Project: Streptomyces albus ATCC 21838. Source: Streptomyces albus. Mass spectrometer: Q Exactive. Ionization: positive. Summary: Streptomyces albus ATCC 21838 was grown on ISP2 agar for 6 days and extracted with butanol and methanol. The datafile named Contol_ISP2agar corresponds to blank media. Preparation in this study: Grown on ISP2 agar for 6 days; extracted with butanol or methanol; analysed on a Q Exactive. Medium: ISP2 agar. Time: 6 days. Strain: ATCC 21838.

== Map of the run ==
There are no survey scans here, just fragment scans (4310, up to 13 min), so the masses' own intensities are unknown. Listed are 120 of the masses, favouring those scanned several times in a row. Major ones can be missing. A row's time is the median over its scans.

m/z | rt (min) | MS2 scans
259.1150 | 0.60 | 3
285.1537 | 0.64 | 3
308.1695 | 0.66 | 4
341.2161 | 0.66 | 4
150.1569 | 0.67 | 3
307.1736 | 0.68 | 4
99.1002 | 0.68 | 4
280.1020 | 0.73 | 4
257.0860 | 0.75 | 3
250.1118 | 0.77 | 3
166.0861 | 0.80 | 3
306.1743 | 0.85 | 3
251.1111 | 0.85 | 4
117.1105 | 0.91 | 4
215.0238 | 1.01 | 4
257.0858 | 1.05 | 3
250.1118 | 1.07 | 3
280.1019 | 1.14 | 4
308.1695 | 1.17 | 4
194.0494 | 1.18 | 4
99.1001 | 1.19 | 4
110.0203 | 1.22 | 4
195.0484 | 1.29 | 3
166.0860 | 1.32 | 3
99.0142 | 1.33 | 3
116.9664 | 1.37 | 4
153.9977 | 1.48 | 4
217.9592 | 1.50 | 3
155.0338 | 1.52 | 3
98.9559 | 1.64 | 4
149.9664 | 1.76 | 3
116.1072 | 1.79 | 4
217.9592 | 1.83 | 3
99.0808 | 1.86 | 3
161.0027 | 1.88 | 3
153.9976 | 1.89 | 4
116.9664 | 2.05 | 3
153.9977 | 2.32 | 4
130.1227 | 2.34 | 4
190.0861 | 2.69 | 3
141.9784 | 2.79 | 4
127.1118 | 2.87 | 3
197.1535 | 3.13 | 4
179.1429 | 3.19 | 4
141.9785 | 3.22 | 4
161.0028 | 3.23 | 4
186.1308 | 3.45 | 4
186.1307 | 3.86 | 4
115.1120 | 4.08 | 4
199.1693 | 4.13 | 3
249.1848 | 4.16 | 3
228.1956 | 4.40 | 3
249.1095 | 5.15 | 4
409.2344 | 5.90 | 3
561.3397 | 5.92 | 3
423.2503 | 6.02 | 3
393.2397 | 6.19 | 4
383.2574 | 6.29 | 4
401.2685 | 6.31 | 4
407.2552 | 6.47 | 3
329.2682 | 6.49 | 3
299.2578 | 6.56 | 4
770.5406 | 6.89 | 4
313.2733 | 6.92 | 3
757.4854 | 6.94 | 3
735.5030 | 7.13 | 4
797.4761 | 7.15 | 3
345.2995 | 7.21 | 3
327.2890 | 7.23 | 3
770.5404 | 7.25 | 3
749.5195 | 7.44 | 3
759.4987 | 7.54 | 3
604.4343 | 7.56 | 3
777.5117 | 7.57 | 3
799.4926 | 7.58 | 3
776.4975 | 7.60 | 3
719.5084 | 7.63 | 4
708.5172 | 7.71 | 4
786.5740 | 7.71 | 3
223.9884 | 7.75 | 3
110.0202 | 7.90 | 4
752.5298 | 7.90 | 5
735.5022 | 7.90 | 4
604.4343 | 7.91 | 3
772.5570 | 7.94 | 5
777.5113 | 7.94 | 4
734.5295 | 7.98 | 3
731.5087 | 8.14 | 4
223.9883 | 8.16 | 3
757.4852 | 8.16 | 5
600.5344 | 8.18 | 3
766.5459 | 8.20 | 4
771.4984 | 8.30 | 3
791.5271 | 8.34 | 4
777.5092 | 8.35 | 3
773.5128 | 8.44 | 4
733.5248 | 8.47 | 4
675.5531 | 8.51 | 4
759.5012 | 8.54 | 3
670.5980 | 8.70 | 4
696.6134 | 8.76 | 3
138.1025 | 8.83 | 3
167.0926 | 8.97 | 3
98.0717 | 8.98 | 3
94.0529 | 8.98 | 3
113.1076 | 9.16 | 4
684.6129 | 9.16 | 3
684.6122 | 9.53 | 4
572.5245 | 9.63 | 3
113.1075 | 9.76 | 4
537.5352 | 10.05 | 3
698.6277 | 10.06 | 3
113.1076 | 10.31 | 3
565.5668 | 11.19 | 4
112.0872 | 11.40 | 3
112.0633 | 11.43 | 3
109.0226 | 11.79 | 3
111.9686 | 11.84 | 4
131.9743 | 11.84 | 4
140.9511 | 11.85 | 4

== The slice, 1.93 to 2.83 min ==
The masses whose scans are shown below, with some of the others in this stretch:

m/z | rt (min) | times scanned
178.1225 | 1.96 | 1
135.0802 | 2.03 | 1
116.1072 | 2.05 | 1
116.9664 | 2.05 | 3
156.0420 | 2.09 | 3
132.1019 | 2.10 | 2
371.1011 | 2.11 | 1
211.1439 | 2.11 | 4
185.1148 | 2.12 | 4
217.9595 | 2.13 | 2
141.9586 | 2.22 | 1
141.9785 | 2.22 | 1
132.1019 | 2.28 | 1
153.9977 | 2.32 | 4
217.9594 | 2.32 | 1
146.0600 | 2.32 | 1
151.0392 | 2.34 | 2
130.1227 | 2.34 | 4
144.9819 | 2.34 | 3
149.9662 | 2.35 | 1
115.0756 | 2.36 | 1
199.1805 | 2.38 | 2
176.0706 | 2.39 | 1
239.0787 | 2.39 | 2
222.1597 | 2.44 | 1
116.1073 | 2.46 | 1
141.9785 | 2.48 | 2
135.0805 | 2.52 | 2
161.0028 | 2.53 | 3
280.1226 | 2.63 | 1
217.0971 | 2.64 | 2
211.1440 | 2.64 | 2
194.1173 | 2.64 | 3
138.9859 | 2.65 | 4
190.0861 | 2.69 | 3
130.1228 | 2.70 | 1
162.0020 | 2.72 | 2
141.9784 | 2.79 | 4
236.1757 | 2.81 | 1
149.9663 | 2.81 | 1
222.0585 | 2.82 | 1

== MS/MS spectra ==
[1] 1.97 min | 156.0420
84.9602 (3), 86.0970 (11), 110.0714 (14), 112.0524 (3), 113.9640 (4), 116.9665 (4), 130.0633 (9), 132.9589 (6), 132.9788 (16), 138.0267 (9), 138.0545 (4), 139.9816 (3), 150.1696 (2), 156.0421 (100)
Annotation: Mass differences fit CO2 to 112.0524.

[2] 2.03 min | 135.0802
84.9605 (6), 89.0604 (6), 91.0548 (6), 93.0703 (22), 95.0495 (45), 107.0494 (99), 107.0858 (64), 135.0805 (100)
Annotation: Composition C9H11O+; not identified further. (p = 1.00). Class: Phenol ethers.
Annotated peaks:
91.0548: C7H7+ loss of C2H4O
93.0703: C7H9+ loss of C2H2O
95.0495: C6H7O+ loss of C3H4
107.0494: C7H7O+ loss of C2H4
107.0858: C8H11+ loss of CO
135.0805: C9H11O+ precursor

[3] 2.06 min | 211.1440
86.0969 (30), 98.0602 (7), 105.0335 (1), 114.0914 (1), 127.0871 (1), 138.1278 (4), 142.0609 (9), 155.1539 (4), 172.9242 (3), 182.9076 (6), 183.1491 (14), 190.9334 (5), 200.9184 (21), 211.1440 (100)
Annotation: C11H19N2O2+; most likely C11H18N2O2 as [M+H]+. No structure assigned. (p = 0.97). Class: Carboxylic acids and derivatives.
Annotated peaks:
86.0969: C5H12N+
98.0602: C5H8NO+
114.0914: C6H12NO+ loss of C5H7NO
138.1278: C9H16N+ loss of C2H3NO2
155.1539: C9H19N2+ loss of C2O2
183.1491: C10H19N2O+ loss of CO
211.1440: C11H19N2O2+ precursor
Possible structures for C11H18N2O2 [M+H]+ (probability):
Cyclo(proline-leucine), CC(C)CC1NC(=O)C2CCCN2C1=O (0.24)
CCCCC1NC(=O)C2CCCN2C1=O (0.04)
other (0.72)

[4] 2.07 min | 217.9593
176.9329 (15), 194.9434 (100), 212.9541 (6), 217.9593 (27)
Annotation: Reads as inorganic or metal-containing ion. (p = 0.80)

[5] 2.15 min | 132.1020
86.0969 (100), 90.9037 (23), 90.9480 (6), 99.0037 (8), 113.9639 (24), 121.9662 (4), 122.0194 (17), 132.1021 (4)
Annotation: C6H14NO2+; most likely C6H13NO2 as [M+H]+. No structure assigned. (p = 0.96). Class: Carboxylic acids and derivatives.
Annotated peaks:
86.0969: C5H12N+ loss of CH2O2
132.1021: C6H14NO2+ precursor
Possible structures for C6H13NO2 [M+H]+ (probability):
Leucine, CC(C)CC(N)C(=O)O (0.32)
Isoleucine, CCC(C)C(N)C(=O)O (0.10)
other (0.58)

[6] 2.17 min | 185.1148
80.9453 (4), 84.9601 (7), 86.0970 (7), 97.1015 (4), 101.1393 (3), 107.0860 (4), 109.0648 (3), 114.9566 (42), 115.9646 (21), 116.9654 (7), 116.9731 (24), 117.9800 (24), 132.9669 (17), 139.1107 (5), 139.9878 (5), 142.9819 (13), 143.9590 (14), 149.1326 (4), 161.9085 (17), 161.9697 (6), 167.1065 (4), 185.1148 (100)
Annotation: Reads as inorganic or metal-containing ion. (p = 0.80)

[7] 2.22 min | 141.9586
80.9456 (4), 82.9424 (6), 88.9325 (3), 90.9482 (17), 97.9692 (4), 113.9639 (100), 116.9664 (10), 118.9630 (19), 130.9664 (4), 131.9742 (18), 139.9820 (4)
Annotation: Reads as inorganic or metal-containing ion. (p = 0.80)

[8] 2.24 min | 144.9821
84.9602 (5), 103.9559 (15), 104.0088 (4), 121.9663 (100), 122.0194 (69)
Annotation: Reads as inorganic or metal-containing ion. (p = 0.80)

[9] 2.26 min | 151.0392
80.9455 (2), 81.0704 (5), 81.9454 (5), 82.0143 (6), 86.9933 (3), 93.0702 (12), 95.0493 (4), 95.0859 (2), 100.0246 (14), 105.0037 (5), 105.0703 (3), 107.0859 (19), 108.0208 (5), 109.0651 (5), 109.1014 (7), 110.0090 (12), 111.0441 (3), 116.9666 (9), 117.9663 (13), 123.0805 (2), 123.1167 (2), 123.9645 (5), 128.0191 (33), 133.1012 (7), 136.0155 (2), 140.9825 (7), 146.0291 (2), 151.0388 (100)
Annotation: Ion formula probably C8H7O3+. The call may need more than this one scan. Much of the strong signal is not assigned to this ion.

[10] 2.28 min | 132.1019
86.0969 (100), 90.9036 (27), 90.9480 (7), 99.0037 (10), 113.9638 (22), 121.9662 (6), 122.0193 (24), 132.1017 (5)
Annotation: C6H14NO2+; most likely C6H13NO2 as [M+H]+. No structure assigned. (p = 0.96). Class: Carboxylic acids and derivatives.
Annotated peaks:
86.0969: C5H12N+ loss of CH2O2
132.1017: C6H14NO2+ precursor
Possible structures for C6H13NO2 [M+H]+ (probability):
Leucine, CC(C)CC(N)C(=O)O (0.32)
Isoleucine, CCC(C)C(N)C(=O)O (0.10)
other (0.58)

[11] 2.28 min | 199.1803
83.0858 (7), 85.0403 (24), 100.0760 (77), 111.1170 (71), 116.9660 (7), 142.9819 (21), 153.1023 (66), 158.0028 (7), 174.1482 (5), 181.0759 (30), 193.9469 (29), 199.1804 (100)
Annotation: Ion formula probably C11H23N2O+. (p = 0.51).
Annotated peaks:
83.0858: C6H11+
85.0403: C3H5N2O+
100.0760: C5H10NO+ loss of C6H13N
111.1170: C8H15+ loss of C3H8N2O
199.1804: C11H23N2O+ precursor

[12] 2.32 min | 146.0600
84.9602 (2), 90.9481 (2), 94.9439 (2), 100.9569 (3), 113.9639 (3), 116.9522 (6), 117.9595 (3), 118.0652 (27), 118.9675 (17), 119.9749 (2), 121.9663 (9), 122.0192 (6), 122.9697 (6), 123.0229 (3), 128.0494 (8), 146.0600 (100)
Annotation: Composition C9H8NO+; not identified further.

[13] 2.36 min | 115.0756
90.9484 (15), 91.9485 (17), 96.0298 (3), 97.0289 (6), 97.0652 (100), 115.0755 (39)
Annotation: C6H11O2+; most likely C6H10O2 as [M+H]+. No structure assigned. (p = 0.95).
Annotated peaks:
97.0652: C6H9O+ loss of H2O
115.0755: C6H11O2+ precursor
Possible structures for C6H10O2 [M+H]+ (probability):
2-Hexenoic acid, CCCC=CC(=O)O (0.13)
Hexane-2,5-dione, CC(=O)CCC(C)=O (0.07)
4-Methyl-2-pentenoic acid, CC(C)C=CC(=O)O (0.04)
5-Hexanolide, CC1CCCC(=O)O1 (0.04)
Cyclopentanecarboxylic acid, O=C(O)C1CCCC1 (0.03)
other (0.69)

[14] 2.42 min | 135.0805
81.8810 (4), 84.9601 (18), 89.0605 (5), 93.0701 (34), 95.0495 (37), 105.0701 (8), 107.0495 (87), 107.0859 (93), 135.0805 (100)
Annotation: Composition C9H11O+; not identified further. (p = 1.00).
Annotated peaks:
93.0701: C7H9+ loss of C2H2O
95.0495: C6H7O+ loss of C3H4
105.0701: C8H9+ loss of CH2O
107.0495: C7H7O+ loss of C2H4
107.0859: C8H11+ loss of CO
135.0805: C9H11O+ precursor

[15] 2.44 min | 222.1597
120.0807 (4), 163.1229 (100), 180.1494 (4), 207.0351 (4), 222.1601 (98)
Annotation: C12H20N3O+; most likely C12H19N3O as [M+H]+. No structure assigned. (p = 0.72).
Annotated peaks:
163.1229: C10H15N2+ loss of C2H5NO
222.1601: C12H20N3O+ precursor

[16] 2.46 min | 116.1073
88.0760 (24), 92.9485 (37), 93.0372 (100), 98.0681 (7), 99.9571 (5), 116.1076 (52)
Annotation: Mass differences fit C2H4 to 88.0760. Fragments with one fitting formula: 88.0760 C4H10NO+.

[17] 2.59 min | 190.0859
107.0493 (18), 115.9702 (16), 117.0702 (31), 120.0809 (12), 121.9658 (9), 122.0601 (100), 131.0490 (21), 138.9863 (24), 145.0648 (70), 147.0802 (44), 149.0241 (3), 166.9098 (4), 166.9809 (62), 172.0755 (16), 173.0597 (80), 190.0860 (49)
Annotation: Composition C11H12NO2+; not identified further. (p = 0.99).
Annotated peaks:
107.0493: C7H7O+ loss of C4H5NO
117.0702: C9H9+ loss of C2H3NO2
120.0809: C8H10N+ loss of C3H2O2
122.0601: C7H8NO+ loss of C4H4O
131.0490: C9H7O+ loss of C2H5NO
145.0648: C10H9O+ loss of CH3NO
147.0802: C10H11O+ loss of HNCO
172.0755: C11H10NO+ loss of H2O
173.0597: C11H9O2+ loss of NH3
190.0860: C11H12NO2+ precursor

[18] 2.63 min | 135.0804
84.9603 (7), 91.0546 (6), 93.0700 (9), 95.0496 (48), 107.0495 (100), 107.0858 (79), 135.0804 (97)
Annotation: Composition C9H11O+; not identified further. (p = 1.00). Class: Phenol ethers.
Annotated peaks:
91.0546: C7H7+ loss of C2H4O
93.0700: C7H9+ loss of C2H2O
95.0496: C6H7O+ loss of C3H4
107.0495: C7H7O+ loss of C2H4
107.0858: C8H11+ loss of CO
135.0804: C9H11O+ precursor

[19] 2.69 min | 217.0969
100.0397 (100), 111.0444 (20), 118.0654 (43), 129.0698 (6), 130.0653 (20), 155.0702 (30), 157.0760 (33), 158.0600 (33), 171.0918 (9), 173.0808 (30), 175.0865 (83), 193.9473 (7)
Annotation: Composition C12H13N2O2+; not identified further. (p = 1.00). Class: Indoles and derivatives.
Annotated peaks:
100.0397: C4H6NO2+
111.0444: C6H7O2+
118.0654: C8H8N+ loss of C4H5NO2
129.0698: C10H9+ loss of C2H4N2O2
130.0653: C9H8N+ loss of C3H5NO2
157.0760: C10H9N2+ loss of C2H4O2
158.0600: C10H8NO+ loss of C2H5NO
171.0918: C11H11N2+ loss of CH2O2
175.0865: C10H11N2O+ loss of C2H2O

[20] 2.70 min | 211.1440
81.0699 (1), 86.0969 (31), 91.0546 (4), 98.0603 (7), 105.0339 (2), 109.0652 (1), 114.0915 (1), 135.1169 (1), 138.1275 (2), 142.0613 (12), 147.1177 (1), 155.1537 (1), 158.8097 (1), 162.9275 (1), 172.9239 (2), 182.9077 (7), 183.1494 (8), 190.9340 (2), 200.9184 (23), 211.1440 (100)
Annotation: C11H19N2O2+; most likely C11H18N2O2 as [M+H]+. No structure assigned. (p = 0.97). Class: Carboxylic acids and derivatives.
Annotated peaks:
86.0969: C5H12N+
91.0546: C7H7+
98.0603: C5H8NO+
105.0339: C7H5O+
114.0915: C6H12NO+ loss of C5H7NO
135.1169: C10H15+ loss of CH4N2O2
138.1275: C9H16N+ loss of C2H3NO2
155.1537: C9H19N2+ loss of C2O2
183.1494: C10H19N2O+ loss of CO
211.1440: C11H19N2O2+ precursor
Possible structures for C11H18N2O2 [M+H]+ (probability):
Cyclo(proline-leucine), CC(C)CC1NC(=O)C2CCCN2C1=O (0.19)
CCCCC1NC(=O)C2CCCN2C1=O (0.04)
other (0.77)

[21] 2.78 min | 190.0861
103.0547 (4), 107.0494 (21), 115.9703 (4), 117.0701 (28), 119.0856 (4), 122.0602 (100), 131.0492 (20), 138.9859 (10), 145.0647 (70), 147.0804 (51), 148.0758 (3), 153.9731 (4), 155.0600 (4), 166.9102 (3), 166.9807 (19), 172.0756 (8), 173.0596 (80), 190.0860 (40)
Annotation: Composition C11H12NO2+; not identified further. (p = 0.99).
Annotated peaks:
103.0547: C8H7+ loss of C3H5NO2
107.0494: C7H7O+ loss of C4H5NO
117.0701: C9H9+ loss of C2H3NO2
122.0602: C7H8NO+ loss of C4H4O
131.0492: C9H7O+ loss of C2H5NO
145.0647: C10H9O+ loss of CH3NO
147.0804: C10H11O+ loss of HNCO
172.0756: C11H10NO+ loss of H2O
173.0596: C11H9O2+ loss of NH3
190.0860: C11H12NO2+ precursor

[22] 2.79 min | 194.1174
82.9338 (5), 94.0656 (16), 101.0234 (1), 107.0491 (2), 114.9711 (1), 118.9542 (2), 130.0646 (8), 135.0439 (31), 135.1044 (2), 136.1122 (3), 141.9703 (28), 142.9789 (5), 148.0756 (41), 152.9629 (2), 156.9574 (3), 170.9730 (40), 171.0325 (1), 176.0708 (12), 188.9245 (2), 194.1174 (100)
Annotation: C11H16NO2+; most likely C11H15NO2 as [M+H]+. No structure assigned. (p = 0.96). Class: Benzene and substituted derivatives.
Annotated peaks:
94.0656: C6H8N+
107.0491: C7H7O+ loss of C4H9NO
130.0646: C9H8N+
135.0439: C8H7O2+ loss of C3H9N
136.1122: C9H14N+ loss of C2H2O2
148.0756: C9H10NO+ loss of C2H6O
194.1174: C11H16NO2+ precursor
Possible structures for C11H15NO2 [M+H]+ (probability):
Ethyl 2-(ethylamino)benzoate, CCNc1ccccc1C(=O)OCC (0.32)
other (0.68)

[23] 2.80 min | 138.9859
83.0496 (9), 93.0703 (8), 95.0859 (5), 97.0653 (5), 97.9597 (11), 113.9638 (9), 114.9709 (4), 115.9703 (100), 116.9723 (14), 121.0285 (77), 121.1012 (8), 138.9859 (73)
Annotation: No annotation.

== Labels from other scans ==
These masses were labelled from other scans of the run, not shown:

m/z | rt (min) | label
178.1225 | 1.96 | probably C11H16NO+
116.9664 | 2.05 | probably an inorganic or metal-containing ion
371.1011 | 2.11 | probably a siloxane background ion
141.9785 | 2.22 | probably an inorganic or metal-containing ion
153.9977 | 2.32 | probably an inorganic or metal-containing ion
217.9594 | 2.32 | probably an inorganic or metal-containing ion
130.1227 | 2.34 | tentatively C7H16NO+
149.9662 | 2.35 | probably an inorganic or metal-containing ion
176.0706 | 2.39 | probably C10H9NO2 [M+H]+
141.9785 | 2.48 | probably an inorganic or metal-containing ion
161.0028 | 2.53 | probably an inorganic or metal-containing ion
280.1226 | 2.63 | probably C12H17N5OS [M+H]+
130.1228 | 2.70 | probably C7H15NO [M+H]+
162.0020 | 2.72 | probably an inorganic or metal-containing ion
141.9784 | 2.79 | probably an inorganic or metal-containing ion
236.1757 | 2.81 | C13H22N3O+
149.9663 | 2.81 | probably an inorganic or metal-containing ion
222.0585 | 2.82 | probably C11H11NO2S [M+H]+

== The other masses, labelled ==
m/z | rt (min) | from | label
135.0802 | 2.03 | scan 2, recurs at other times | C9H11O+ (perhaps background, or a peak's tail)
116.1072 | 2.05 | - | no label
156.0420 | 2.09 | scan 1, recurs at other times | no label (perhaps background, or a peak's tail)
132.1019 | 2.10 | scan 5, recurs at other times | probably C6H13NO2 [M+H]+ (perhaps background, or a peak's tail)
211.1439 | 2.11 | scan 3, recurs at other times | probably C11H18N2O2 [M+H]+ (perhaps background, or a peak's tail)
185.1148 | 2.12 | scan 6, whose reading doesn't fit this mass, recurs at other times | no label (perhaps background, or a peak's tail)
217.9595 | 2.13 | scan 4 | probably an inorganic or metal-containing ion
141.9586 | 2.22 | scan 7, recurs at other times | probably an inorganic or metal-containing ion (perhaps background, or a peak's tail)
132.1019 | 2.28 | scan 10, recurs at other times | probably C6H13NO2 [M+H]+ (perhaps background, or a peak's tail)
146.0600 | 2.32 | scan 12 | probably C9H8NO+
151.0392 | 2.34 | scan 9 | tentatively C8H7O3+ (the spectrum may be mixed)
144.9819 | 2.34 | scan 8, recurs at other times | probably an inorganic or metal-containing ion (perhaps background, or a peak's tail)
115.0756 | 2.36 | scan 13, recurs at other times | probably C6H10O2 [M+H]+ (perhaps background, or a peak's tail)
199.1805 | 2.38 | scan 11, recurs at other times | tentatively C11H23N2O+ (perhaps background, or a peak's tail)
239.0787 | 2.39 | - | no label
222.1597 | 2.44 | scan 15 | probably C12H19N3O [M+H]+
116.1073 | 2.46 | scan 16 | no label
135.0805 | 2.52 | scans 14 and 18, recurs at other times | C9H11O+ (perhaps background, or a peak's tail)
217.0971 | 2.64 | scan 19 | C12H13N2O2+
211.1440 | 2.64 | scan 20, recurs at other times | probably C11H18N2O2 [M+H]+ (perhaps background, or a peak's tail)
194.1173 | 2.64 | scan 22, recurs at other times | probably C11H15NO2 [M+H]+ (perhaps background, or a peak's tail)
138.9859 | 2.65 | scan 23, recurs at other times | no label (perhaps background, or a peak's tail)
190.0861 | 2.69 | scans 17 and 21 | C11H12NO2+